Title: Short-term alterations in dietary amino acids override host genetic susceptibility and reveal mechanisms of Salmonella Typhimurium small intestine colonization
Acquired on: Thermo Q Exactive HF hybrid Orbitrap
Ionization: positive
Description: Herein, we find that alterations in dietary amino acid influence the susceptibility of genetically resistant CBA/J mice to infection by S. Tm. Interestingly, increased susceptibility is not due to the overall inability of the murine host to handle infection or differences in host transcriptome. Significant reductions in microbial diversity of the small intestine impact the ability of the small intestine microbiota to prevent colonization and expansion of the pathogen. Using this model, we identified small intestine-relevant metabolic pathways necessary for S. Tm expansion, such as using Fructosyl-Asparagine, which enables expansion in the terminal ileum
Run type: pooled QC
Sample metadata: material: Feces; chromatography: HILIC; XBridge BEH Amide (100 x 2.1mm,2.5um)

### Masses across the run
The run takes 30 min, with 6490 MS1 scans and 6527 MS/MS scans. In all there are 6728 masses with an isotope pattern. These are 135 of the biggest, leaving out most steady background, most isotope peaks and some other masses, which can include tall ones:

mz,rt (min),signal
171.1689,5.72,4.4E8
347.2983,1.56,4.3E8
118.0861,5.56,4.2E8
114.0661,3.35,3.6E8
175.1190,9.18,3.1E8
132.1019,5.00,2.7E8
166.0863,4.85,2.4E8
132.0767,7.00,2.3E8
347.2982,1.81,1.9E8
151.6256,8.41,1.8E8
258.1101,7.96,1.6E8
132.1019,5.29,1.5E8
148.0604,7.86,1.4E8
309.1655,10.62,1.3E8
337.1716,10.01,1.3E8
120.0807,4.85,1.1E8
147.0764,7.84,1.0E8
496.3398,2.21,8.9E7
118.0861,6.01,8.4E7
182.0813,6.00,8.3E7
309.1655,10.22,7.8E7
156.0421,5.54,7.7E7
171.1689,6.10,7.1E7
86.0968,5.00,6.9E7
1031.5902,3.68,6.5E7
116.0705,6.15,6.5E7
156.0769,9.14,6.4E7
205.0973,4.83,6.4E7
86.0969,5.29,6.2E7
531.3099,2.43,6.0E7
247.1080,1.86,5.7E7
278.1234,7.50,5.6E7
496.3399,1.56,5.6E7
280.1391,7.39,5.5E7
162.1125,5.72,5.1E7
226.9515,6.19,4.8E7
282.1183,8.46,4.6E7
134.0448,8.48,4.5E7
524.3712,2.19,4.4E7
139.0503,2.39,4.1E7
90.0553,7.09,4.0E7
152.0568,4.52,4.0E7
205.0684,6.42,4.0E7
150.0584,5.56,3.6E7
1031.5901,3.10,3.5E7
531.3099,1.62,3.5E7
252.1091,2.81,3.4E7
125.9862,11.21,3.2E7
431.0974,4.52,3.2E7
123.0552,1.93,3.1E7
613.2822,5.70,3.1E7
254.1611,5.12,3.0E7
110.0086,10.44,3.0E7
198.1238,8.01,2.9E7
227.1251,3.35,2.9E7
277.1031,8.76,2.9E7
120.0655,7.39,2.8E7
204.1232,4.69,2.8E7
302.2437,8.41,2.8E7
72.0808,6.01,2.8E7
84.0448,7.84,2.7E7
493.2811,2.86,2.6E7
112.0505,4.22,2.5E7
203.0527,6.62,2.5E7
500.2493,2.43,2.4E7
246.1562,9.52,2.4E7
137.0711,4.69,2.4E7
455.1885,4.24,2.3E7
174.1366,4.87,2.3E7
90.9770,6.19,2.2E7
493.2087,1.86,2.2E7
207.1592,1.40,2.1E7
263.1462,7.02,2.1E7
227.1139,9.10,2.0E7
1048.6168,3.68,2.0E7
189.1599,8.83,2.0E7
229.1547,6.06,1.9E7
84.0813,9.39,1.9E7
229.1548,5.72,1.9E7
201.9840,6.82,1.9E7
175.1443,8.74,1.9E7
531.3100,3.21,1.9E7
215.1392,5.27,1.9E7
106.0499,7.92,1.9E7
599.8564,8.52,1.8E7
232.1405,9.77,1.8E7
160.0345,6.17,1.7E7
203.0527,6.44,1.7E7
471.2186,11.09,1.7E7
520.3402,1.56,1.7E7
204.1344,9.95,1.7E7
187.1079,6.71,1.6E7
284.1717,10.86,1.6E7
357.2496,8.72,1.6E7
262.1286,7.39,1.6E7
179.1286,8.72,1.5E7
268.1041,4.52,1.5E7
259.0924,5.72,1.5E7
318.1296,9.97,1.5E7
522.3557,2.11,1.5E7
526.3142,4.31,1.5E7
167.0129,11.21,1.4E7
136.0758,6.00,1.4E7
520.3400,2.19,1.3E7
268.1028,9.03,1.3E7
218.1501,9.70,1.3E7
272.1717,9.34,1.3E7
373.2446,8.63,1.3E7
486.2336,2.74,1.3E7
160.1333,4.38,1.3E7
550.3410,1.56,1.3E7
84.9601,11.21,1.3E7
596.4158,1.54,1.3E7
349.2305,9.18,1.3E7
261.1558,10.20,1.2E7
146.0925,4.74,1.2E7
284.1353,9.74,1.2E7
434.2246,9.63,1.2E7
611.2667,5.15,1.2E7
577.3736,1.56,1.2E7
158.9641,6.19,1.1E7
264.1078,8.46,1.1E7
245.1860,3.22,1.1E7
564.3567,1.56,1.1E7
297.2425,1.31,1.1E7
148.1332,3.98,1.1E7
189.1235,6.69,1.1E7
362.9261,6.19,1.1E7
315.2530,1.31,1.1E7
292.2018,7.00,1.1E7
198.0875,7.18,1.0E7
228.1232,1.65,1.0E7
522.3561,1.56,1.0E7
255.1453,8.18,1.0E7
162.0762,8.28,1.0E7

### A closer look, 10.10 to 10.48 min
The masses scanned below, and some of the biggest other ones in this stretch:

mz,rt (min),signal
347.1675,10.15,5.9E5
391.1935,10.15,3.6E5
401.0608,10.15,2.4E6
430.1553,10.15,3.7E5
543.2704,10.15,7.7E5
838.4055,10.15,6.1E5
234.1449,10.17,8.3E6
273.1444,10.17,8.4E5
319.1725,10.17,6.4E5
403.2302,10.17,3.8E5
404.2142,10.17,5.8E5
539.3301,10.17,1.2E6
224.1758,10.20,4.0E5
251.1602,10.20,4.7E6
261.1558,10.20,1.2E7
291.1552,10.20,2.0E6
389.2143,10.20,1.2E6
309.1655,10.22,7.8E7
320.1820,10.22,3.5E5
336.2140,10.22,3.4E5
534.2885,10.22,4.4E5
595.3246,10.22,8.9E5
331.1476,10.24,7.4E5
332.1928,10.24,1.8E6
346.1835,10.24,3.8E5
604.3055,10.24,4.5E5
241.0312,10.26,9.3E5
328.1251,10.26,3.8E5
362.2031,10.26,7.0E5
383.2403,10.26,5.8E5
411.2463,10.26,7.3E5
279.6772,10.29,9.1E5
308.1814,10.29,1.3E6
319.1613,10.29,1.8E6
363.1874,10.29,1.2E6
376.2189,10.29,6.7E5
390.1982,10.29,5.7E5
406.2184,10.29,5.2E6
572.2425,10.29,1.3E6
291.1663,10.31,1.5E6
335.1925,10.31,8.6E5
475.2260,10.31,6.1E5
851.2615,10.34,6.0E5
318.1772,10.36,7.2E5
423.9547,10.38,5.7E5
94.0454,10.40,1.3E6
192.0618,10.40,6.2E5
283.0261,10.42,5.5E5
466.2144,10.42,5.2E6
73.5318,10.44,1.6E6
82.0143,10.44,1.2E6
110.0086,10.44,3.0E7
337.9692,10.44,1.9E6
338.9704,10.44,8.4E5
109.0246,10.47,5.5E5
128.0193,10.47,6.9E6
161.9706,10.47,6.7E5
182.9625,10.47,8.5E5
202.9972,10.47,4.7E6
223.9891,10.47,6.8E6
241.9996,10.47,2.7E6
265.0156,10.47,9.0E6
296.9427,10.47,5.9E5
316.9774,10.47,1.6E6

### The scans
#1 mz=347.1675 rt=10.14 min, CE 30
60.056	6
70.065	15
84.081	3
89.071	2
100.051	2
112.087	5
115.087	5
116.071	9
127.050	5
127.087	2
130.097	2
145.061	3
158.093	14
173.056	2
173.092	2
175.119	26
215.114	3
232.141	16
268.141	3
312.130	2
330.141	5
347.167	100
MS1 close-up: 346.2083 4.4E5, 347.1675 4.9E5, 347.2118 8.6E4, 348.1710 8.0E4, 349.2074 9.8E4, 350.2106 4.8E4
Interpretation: Ion C12H23N6O6+, likely [M+H]+ of C12H22N6O6; structure open. Likely class: Polypeptides.
Ranked candidates for C12H22N6O6 [M+H]+:
  Asp-Gly-Arg, NC(N)=NCCCC(NC(=O)CNC(=O)C(N)CC(=O)O)C(=O)O (17%)
  other (83%)

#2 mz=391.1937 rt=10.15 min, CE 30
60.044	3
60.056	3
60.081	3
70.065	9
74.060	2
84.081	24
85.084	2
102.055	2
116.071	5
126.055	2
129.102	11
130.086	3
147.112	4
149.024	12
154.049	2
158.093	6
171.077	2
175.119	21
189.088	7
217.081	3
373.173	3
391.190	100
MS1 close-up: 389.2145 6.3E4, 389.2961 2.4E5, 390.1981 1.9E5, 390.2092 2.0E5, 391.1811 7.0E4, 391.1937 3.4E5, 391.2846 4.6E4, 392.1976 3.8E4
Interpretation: Small ions: 158.093 C6H12N3O2+, 129.102 C6H13N2O+, 116.071 C5H10NO2+, 84.081 C5H10N+, 70.065 C4H8N+. Often a marker: 84.081 (lysine or pipecolate immonium), 70.065 (proline immonium); isomers are possible.

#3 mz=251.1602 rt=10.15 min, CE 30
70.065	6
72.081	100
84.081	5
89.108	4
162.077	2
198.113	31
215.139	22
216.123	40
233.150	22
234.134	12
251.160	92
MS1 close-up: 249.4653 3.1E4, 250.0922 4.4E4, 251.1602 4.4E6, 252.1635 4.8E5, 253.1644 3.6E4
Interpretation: Fragments: 216.123 C10H18NO4+, 215.139 C10H19N2O3+, 198.113 C10H16NO3+, 72.081 C4H10N+. Ion C10H23N2O5+, likely [M+H]+ of C10H22N2O5; structure open. Likely class: Organooxygen compounds.
Ranked candidates for C10H22N2O5 [M+H]+:
  NCCCCNCC(=O)C(O)C(O)C(O)CO (in silico) (5%)
  NCCCCNC1C(O)OC(CO)C(O)C1O (in silico) (4%)
  NCCCCNCC1(O)OC(CO)C(O)C1O (in silico) (4%)
  NCCCCNC(C=O)C(O)C(O)C(O)CO (in silico) (3%)
  other (84%)

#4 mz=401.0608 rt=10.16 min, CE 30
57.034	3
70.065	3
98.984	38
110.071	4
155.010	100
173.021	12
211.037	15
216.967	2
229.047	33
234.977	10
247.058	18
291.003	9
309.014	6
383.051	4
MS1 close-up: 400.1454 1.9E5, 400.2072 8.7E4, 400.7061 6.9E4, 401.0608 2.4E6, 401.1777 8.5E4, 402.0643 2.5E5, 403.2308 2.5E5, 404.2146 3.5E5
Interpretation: Tentatively bis(glycerophospho)glycerol, O=P(O)(OCC(O)CO)OCC(O)COP(=O)(O)OCC(O)CO (C9H22O13P2, [M+H]+). Likely class: Organic phosphoric acids and derivatives.
Ranked candidates for C9H22O13P2 [M+H]+:
  bis(glycerophospho)glycerol, O=P(O)(OCC(O)CO)OCC(O)COP(=O)(O)OCC(O)CO (62%)
  O=P(O)(OCC(O)CO)OP(=O)(OCC(O)CO)OCC(O)CO (8%)
  other (30%)

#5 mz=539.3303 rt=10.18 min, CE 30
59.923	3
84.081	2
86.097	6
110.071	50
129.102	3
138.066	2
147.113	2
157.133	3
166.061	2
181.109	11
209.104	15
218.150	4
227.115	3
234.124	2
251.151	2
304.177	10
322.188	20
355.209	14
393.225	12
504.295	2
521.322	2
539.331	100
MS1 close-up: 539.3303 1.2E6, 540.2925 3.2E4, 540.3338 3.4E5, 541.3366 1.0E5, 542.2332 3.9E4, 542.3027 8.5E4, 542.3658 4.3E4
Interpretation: Ion C24H43N8O6+, likely [M+H]+ of C24H42N8O6; structure open. Likely class: Polypeptides.

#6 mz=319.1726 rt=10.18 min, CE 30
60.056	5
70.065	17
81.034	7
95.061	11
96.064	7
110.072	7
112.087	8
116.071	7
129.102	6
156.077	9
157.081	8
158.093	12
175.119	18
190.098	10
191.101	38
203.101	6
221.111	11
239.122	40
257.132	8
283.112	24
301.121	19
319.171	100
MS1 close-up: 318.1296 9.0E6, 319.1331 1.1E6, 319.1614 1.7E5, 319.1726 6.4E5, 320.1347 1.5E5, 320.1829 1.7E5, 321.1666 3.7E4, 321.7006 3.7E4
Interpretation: Small ions: 158.093 C6H12N3O2+, 156.077 C6H10N3O2+, 112.087 C5H10N3+, 95.061 C5H7N2+, 70.065 C4H8N+. Often a marker: 70.065 (proline immonium); isomers are possible. The spectrum may be mixed.

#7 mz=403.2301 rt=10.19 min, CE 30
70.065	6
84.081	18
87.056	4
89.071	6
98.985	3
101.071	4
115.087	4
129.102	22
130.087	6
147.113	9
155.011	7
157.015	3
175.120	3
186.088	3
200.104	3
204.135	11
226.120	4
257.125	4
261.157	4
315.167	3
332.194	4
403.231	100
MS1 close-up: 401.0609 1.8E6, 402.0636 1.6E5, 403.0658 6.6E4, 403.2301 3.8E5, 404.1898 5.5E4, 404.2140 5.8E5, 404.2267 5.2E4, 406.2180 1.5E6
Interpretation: Tentative composition C16H31N6O6+. Another ion of the same compound would help confirm this.

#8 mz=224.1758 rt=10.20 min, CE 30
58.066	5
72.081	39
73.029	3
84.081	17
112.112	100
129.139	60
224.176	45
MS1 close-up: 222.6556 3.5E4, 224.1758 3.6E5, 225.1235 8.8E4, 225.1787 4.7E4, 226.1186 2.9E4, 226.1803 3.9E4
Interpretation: Peaks explained: 129.139 C7H17N2+, 112.112 C7H14N+, 84.081 C5H10N+, 72.081 C4H10N+. Tentative composition C12H22N3O+.

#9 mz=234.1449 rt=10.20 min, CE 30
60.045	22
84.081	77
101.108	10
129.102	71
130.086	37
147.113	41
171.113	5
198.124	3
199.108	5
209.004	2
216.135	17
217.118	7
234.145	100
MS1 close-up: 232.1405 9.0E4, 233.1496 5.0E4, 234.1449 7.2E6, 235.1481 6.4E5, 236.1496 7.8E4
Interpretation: Neutral losses: H2O to 216.135. Likely Seryl-lysine, NCCCCC(NC(=O)C(N)CO)C(=O)O or a close isomer (C9H19N3O4, [M+H]+). Likely class: Carboxylic acids and derivatives.

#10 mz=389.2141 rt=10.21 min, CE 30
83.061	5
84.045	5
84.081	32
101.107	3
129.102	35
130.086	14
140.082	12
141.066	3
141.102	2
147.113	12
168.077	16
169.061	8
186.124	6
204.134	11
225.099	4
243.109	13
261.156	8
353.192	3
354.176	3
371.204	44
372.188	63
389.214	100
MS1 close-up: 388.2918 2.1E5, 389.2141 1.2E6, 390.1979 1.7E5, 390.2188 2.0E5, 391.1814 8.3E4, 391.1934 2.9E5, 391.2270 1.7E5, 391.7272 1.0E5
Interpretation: Peaks explained: 372.188 C15H26N5O6+, 371.204 C15H27N6O5+. Ion C15H29N6O6+, likely [M+H]+ of C15H28N6O6; structure open. Likely class: Polypeptides.
Ranked candidates for C15H28N6O6 [M+H]+:
  NCCCCC(NC(=O)CNC(=O)CNC(=O)C(N)CCC(N)=O)C(=O)O (in silico) (20%)
  other (80%)

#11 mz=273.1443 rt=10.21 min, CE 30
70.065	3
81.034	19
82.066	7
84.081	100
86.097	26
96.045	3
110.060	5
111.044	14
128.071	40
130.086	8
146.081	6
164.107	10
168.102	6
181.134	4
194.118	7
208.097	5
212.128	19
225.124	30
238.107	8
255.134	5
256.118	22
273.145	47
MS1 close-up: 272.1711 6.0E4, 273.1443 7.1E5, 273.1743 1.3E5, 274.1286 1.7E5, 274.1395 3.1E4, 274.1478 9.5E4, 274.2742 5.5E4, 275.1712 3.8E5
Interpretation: Composition C12H21N2O5+; not identified further. Likely class: Carboxylic acids and derivatives.

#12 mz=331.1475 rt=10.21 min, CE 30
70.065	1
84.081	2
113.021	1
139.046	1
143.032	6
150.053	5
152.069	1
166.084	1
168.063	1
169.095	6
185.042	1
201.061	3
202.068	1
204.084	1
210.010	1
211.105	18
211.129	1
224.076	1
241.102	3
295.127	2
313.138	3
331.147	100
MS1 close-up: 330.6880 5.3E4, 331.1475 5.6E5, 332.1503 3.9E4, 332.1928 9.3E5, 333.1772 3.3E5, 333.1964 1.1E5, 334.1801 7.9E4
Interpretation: Fragments: 211.105 C8H16N2NaO3+, 169.095 C6H14N2NaO2+, 143.032 C4H8NaO4+. Ion C12H24N2NaO7+, likely [M+Na]+ of C12H24N2O7; structure open.
Ranked candidates for C12H24N2O7 [M+Na]+:
  NC(CCCCNC(C=O)C(O)C(O)C(O)CO)C(=O)O (16%)
  NC(CCCCNC1OC(CO)C(O)C(O)C1O)C(=O)O (8%)
  NCCCCC(NC(C=O)C(O)C(O)C(O)CO)C(=O)O (in silico) (5%)
  Glucoselysine, NC(CCCCNC1C(O)OC(CO)C(O)C1O)C(=O)O (3%)
  other (68%)

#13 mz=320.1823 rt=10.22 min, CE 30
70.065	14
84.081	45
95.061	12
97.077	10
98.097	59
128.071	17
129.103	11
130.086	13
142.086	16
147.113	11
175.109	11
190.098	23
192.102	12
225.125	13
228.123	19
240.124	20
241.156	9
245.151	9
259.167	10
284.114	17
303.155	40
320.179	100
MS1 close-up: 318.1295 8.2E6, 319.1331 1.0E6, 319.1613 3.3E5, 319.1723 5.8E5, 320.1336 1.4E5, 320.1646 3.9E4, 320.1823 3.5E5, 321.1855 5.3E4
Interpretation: Neutral losses: NH3 to 303.155, C2H5NO2 to 245.151. Small ions: 142.086 C7H12NO2+, 128.071 C6H10NO2+, 98.097 C6H12N+, 84.081 C5H10N+, 70.065 C4H8N+. Often a marker: 84.081 (lysine or pipecolate immonium), 70.065 (proline immonium); isomers are possible. Candidate ion formulas, none certain: C13H26N3O6+, score 0.70. If right, neutral C13H25N3O6, [M+H]+.

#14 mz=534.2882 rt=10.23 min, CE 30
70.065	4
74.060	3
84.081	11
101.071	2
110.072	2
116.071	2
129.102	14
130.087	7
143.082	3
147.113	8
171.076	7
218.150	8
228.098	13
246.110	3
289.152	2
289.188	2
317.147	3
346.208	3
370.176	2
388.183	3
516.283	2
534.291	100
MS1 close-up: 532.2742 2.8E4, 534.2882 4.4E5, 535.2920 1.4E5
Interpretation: Small ions: 171.076 C7H11N2O3+, 147.113 C6H15N2O2+, 130.087 C6H12NO2+, 129.102 C6H13N2O+, 84.081 C5H10N+. Often a marker: 84.081 (lysine or pipecolate immonium); isomers are possible.

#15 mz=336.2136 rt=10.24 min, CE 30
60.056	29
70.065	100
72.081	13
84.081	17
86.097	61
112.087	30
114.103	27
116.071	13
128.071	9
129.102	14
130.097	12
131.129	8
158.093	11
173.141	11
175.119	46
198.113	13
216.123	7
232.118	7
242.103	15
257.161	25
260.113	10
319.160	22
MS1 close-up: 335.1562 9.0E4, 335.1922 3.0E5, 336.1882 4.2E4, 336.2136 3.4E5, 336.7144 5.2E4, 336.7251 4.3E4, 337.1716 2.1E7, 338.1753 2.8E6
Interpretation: Small ions: 114.103 C5H12N3+, 112.087 C5H10N3+, 86.097 C5H12N+, 84.081 C5H10N+, 70.065 C4H8N+. Often a marker: 86.097 (leucine or isoleucine immonium), 84.081 (lysine or pipecolate immonium), 70.065 (proline immonium); isomers are possible.

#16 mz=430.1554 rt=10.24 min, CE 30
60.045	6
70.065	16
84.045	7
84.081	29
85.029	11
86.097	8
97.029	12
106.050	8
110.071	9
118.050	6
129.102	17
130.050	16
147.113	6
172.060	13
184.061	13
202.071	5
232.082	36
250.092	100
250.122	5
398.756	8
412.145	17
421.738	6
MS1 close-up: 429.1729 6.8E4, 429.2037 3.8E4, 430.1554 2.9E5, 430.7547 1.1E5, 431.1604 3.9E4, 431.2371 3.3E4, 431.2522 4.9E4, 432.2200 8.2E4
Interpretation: Ion C15H28NO13+, likely [M+H]+ of C15H27NO13; structure open.

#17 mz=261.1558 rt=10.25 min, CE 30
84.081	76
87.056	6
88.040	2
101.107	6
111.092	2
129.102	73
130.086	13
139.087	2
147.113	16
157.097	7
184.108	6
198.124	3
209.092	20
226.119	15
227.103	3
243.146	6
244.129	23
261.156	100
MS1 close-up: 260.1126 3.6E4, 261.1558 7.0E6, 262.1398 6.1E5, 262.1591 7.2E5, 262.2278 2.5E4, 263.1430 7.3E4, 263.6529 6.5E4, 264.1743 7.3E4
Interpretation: Assigned product ions: 244.129 C10H18N3O4+, 147.113 C6H15N2O2+, 129.102 C6H13N2O+, 84.081 C5H10N+. Composition C10H21N4O4+; not identified further. Likely class: Carboxylic acids and derivatives.

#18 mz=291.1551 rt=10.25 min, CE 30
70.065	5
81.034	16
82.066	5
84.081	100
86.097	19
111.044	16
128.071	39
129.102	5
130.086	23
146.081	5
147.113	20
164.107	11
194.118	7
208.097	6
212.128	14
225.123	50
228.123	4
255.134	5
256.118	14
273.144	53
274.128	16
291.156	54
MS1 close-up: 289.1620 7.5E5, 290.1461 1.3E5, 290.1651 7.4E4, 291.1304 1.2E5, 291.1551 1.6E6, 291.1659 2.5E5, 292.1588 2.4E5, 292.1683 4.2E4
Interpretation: Fragments: 273.144 C12H21N2O5+, 225.123 C11H17N2O3+, 147.113 C6H15N2O2+, 130.086 C6H12NO2+, 128.071 C6H10NO2+, 84.081 C5H10N+. Composition C12H23N2O6+; not identified further.

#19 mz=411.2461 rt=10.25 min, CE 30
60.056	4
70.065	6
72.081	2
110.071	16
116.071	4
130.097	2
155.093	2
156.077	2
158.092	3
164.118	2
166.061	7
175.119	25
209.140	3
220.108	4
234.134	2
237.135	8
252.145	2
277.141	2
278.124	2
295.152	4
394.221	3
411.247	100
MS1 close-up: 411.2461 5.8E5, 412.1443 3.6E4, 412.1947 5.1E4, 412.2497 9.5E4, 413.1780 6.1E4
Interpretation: Ion C17H31N8O4+, likely [M+H]+ of C17H30N8O4; structure open. Likely class: Polypeptides.
Ranked candidates for C17H30N8O4 [M+H]+:
  CC(C)C(N)C(=O)NC(Cc1cnc[nH]1)C(=O)NC(CCCN=C(N)N)C(=O)O (44%)
  other (56%)

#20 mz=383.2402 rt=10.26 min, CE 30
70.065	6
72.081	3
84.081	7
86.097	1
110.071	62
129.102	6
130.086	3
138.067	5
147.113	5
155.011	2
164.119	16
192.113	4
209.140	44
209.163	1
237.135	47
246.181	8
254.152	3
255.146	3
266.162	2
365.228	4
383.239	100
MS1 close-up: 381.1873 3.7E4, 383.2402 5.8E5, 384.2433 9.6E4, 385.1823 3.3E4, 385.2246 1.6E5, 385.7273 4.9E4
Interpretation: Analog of glycyl-l-histidyl-l-lysine (NCCCCC(NC(=O)C(Cc1c[nH]cn1)NC(=O)CN)C(=O)O); mass difference +42.0470, +C3H6. 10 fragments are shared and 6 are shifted. That gives C17H30N6O4 ([M+H]+). Treat the relationship as a lead only.

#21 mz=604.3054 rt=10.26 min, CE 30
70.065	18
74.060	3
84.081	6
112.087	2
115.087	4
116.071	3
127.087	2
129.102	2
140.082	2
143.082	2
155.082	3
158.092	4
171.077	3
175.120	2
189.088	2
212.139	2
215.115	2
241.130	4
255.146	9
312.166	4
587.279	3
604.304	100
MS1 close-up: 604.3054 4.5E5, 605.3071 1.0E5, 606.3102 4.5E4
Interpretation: Neutral losses: NH3 to 587.279. Small ions: 171.077 C7H11N2O3+, 158.092 C6H12N3O2+, 115.087 C5H11N2O+, 84.081 C5H10N+, 70.065 C4H8N+. Often a marker: 84.081 (lysine or pipecolate immonium), 70.065 (proline immonium); isomers are possible.

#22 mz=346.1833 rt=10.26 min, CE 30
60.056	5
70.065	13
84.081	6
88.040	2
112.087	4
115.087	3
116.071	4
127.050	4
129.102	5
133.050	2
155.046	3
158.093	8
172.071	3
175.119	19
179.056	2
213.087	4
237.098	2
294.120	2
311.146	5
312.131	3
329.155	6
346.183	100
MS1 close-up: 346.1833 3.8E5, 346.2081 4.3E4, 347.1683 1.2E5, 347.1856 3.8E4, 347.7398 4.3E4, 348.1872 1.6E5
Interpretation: Ion C12H24N7O5+, likely [M+H]+ of C12H23N7O5; structure open. Likely class: Polypeptides.
Ranked candidates for C12H23N7O5 [M+H]+:
  Gly-Asn-Arg, NCC(=O)NC(CC(N)=O)C(=O)NC(CCCN=C(N)N)C(=O)O (47%)
  other (53%)

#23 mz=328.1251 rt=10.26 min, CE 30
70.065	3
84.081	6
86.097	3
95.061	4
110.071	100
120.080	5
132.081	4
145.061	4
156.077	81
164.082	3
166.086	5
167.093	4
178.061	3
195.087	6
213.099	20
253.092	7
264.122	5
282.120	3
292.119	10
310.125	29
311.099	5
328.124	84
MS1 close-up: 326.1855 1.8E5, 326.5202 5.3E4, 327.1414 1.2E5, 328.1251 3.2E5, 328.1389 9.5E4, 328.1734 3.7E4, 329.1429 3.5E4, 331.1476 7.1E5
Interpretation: Assigned ions: 311.099 C12H15N4O6+, 213.099 C8H13N4O3+, 156.077 C6H10N3O2+, 120.080 C8H10N+, 110.071 C5H8N3+, 84.081 C5H10N+. [M+H]+ of C12H17N5O6; a weak lead is NC(CC(=O)O)C(=O)NCC(=O)NC(Cc1cnc[nH]1)C(=O)O or something close to it. Likely class: Polypeptides.

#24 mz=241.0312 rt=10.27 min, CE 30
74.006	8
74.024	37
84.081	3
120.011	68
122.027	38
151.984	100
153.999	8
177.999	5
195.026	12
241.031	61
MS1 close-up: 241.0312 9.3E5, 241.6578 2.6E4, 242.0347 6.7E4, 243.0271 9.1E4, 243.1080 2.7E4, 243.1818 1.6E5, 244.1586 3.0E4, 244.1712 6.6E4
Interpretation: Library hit: Cystine; C6H12N2O4S2; [M+H]+; NC(CSSCC(N)C(=O)O)C(=O)O. Compound class: Organic acids and derivatives > Carboxylic acids and derivatives.

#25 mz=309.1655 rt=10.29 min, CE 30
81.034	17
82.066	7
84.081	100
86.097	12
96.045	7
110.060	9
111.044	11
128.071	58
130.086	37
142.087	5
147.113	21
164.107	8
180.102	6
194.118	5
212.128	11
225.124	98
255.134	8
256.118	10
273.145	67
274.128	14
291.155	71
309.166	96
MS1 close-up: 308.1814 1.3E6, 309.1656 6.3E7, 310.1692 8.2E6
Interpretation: Elutes with scan 12, and the two masses fit one molecule, C12H24N2O7, as [M+Na]+ there and [M+H]+ here. Level 2: fructosyl-lysine | C12H24N2O7 | [M+H]+ | C(CCNCC(=O)C(O)C(O)C(O)CO)CC(N)C(=O)O. (Organic acids and derivatives / Carboxylic acids and derivatives)

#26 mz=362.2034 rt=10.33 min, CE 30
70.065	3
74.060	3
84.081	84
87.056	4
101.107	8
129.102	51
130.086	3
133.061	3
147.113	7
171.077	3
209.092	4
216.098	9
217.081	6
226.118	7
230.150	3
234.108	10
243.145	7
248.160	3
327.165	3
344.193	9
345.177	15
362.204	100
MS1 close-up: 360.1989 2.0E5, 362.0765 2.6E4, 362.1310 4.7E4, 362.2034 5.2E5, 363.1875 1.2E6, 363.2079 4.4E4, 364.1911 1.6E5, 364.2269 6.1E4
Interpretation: Neutral losses: NH3 to 345.177, H2O to 344.193. [M+H]+ of C14H27N5O6; a weak lead is Lys-Thr-Asn, CC(O)C(NC(=O)C(N)CCCCN)C(=O)NC(CC(N)=O)C(=O)O or something close to it.

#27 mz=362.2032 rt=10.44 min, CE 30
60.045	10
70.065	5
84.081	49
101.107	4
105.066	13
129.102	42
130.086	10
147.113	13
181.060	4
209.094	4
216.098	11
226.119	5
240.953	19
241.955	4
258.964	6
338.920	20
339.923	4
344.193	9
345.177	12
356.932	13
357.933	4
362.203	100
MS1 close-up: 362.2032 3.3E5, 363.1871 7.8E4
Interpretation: Neutral losses: NH3 to 345.177, H2O to 344.193. Tentative composition C14H28N5O6+.
Ranked candidates for C14H27N5O6 [M+H]+:
  serylglutaminyllysine, NCCCCC(NC(=O)C(CCC(N)=O)NC(=O)C(N)CO)C(=O)O (5%)
  Lys-Thr-Asn, CC(O)C(NC(=O)C(N)CCCCN)C(=O)NC(CC(N)=O)C(=O)O (4%)
  Lys-Ser-Gln, NCCCCC(N)C(=O)NC(CO)C(=O)NC(CCC(N)=O)C(=O)O (4%)
  Asn-Lys-Thr, CC(O)C(NC(=O)C(CCCCN)NC(=O)C(N)CC(N)=O)C(=O)O (3%)
  other (84%)

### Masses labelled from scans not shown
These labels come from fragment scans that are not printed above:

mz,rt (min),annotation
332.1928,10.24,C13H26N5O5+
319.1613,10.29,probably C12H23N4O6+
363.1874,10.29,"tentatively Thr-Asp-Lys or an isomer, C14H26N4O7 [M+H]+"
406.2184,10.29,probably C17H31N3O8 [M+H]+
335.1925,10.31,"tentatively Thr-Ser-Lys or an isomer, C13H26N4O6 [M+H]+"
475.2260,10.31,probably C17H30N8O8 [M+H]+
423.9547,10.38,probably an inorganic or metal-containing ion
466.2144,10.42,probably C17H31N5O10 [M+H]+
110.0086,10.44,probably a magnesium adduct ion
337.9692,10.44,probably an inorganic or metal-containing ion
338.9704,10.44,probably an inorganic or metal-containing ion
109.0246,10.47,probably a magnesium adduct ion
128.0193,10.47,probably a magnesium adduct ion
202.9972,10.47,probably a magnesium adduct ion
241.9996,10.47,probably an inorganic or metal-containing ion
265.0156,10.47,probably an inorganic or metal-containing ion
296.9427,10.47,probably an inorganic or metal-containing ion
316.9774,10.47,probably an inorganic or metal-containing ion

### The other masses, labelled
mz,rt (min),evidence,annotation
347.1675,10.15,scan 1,probably C12H22N6O6 [M+H]+
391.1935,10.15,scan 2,unknown
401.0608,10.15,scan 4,"tentatively bis(glycerophospho)glycerol, C9H22O13P2 [M+H]+"
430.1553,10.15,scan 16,probably C15H27NO13 [M+H]+
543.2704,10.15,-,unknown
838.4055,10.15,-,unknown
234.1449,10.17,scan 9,"likely Seryl-lysine or an isomer, C9H19N3O4 [M+H]+"
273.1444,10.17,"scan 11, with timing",probably [M+H-2H2O]+ of the molecule that gives 309.1655 (putatively fructosyl-lysine)
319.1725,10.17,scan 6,unknown
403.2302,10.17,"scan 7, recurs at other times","tentatively C16H31N6O6+ (perhaps background, or a peak's tail)"
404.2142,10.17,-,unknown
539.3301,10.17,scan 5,probably C24H42N8O6 [M+H]+
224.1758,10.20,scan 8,tentatively C12H22N3O+
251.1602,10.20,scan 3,probably C10H22N2O5 [M+H]+
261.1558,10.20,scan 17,C10H21N4O4+
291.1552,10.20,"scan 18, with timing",probably [M+H-H2O]+ of the molecule that gives 309.1655 (putatively fructosyl-lysine)
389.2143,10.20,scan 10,probably C15H28N6O6 [M+H]+
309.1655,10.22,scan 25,"putatively fructosyl-lysine, C12H24N2O7 [M+H]+"
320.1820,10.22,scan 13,unknown
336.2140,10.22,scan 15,unknown
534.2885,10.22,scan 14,unknown
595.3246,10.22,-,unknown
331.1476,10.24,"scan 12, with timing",probably [M+Na]+ of the molecule that gives 309.1655 (putatively fructosyl-lysine)
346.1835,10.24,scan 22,probably C12H23N7O5 [M+H]+
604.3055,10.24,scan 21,unknown
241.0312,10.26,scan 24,"putatively Cystine, C6H12N2O4S2 [M+H]+"
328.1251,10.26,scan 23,"tentatively NC(CC(=O)O)C(=O)NCC(=O)NC(Cc1cnc[nH]1)C(=O)O or an isomer, C12H17N5O6 [M+H]+"
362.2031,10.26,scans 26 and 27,"tentatively Lys-Thr-Asn or an isomer, C14H27N5O6 [M+H]+"
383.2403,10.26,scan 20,probably C17H30N6O4 [M+H]+
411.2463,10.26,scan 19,probably C17H30N8O4 [M+H]+
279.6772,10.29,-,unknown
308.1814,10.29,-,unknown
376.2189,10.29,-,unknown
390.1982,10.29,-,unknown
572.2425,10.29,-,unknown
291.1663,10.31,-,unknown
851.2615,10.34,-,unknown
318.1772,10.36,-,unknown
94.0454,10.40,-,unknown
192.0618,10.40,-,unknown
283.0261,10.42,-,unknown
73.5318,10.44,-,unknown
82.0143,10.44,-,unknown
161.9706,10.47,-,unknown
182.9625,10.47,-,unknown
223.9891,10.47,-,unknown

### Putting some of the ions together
- At 10.22 min, 4 masses probably come from one molecule, putatively fructosyl-lysine (C12H24N2O7): 309.1655 [M+H]+, 331.1476 [M+Na]+, 291.1552 [M+H-H2O]+ and 273.1444 [M+H-2H2O]+.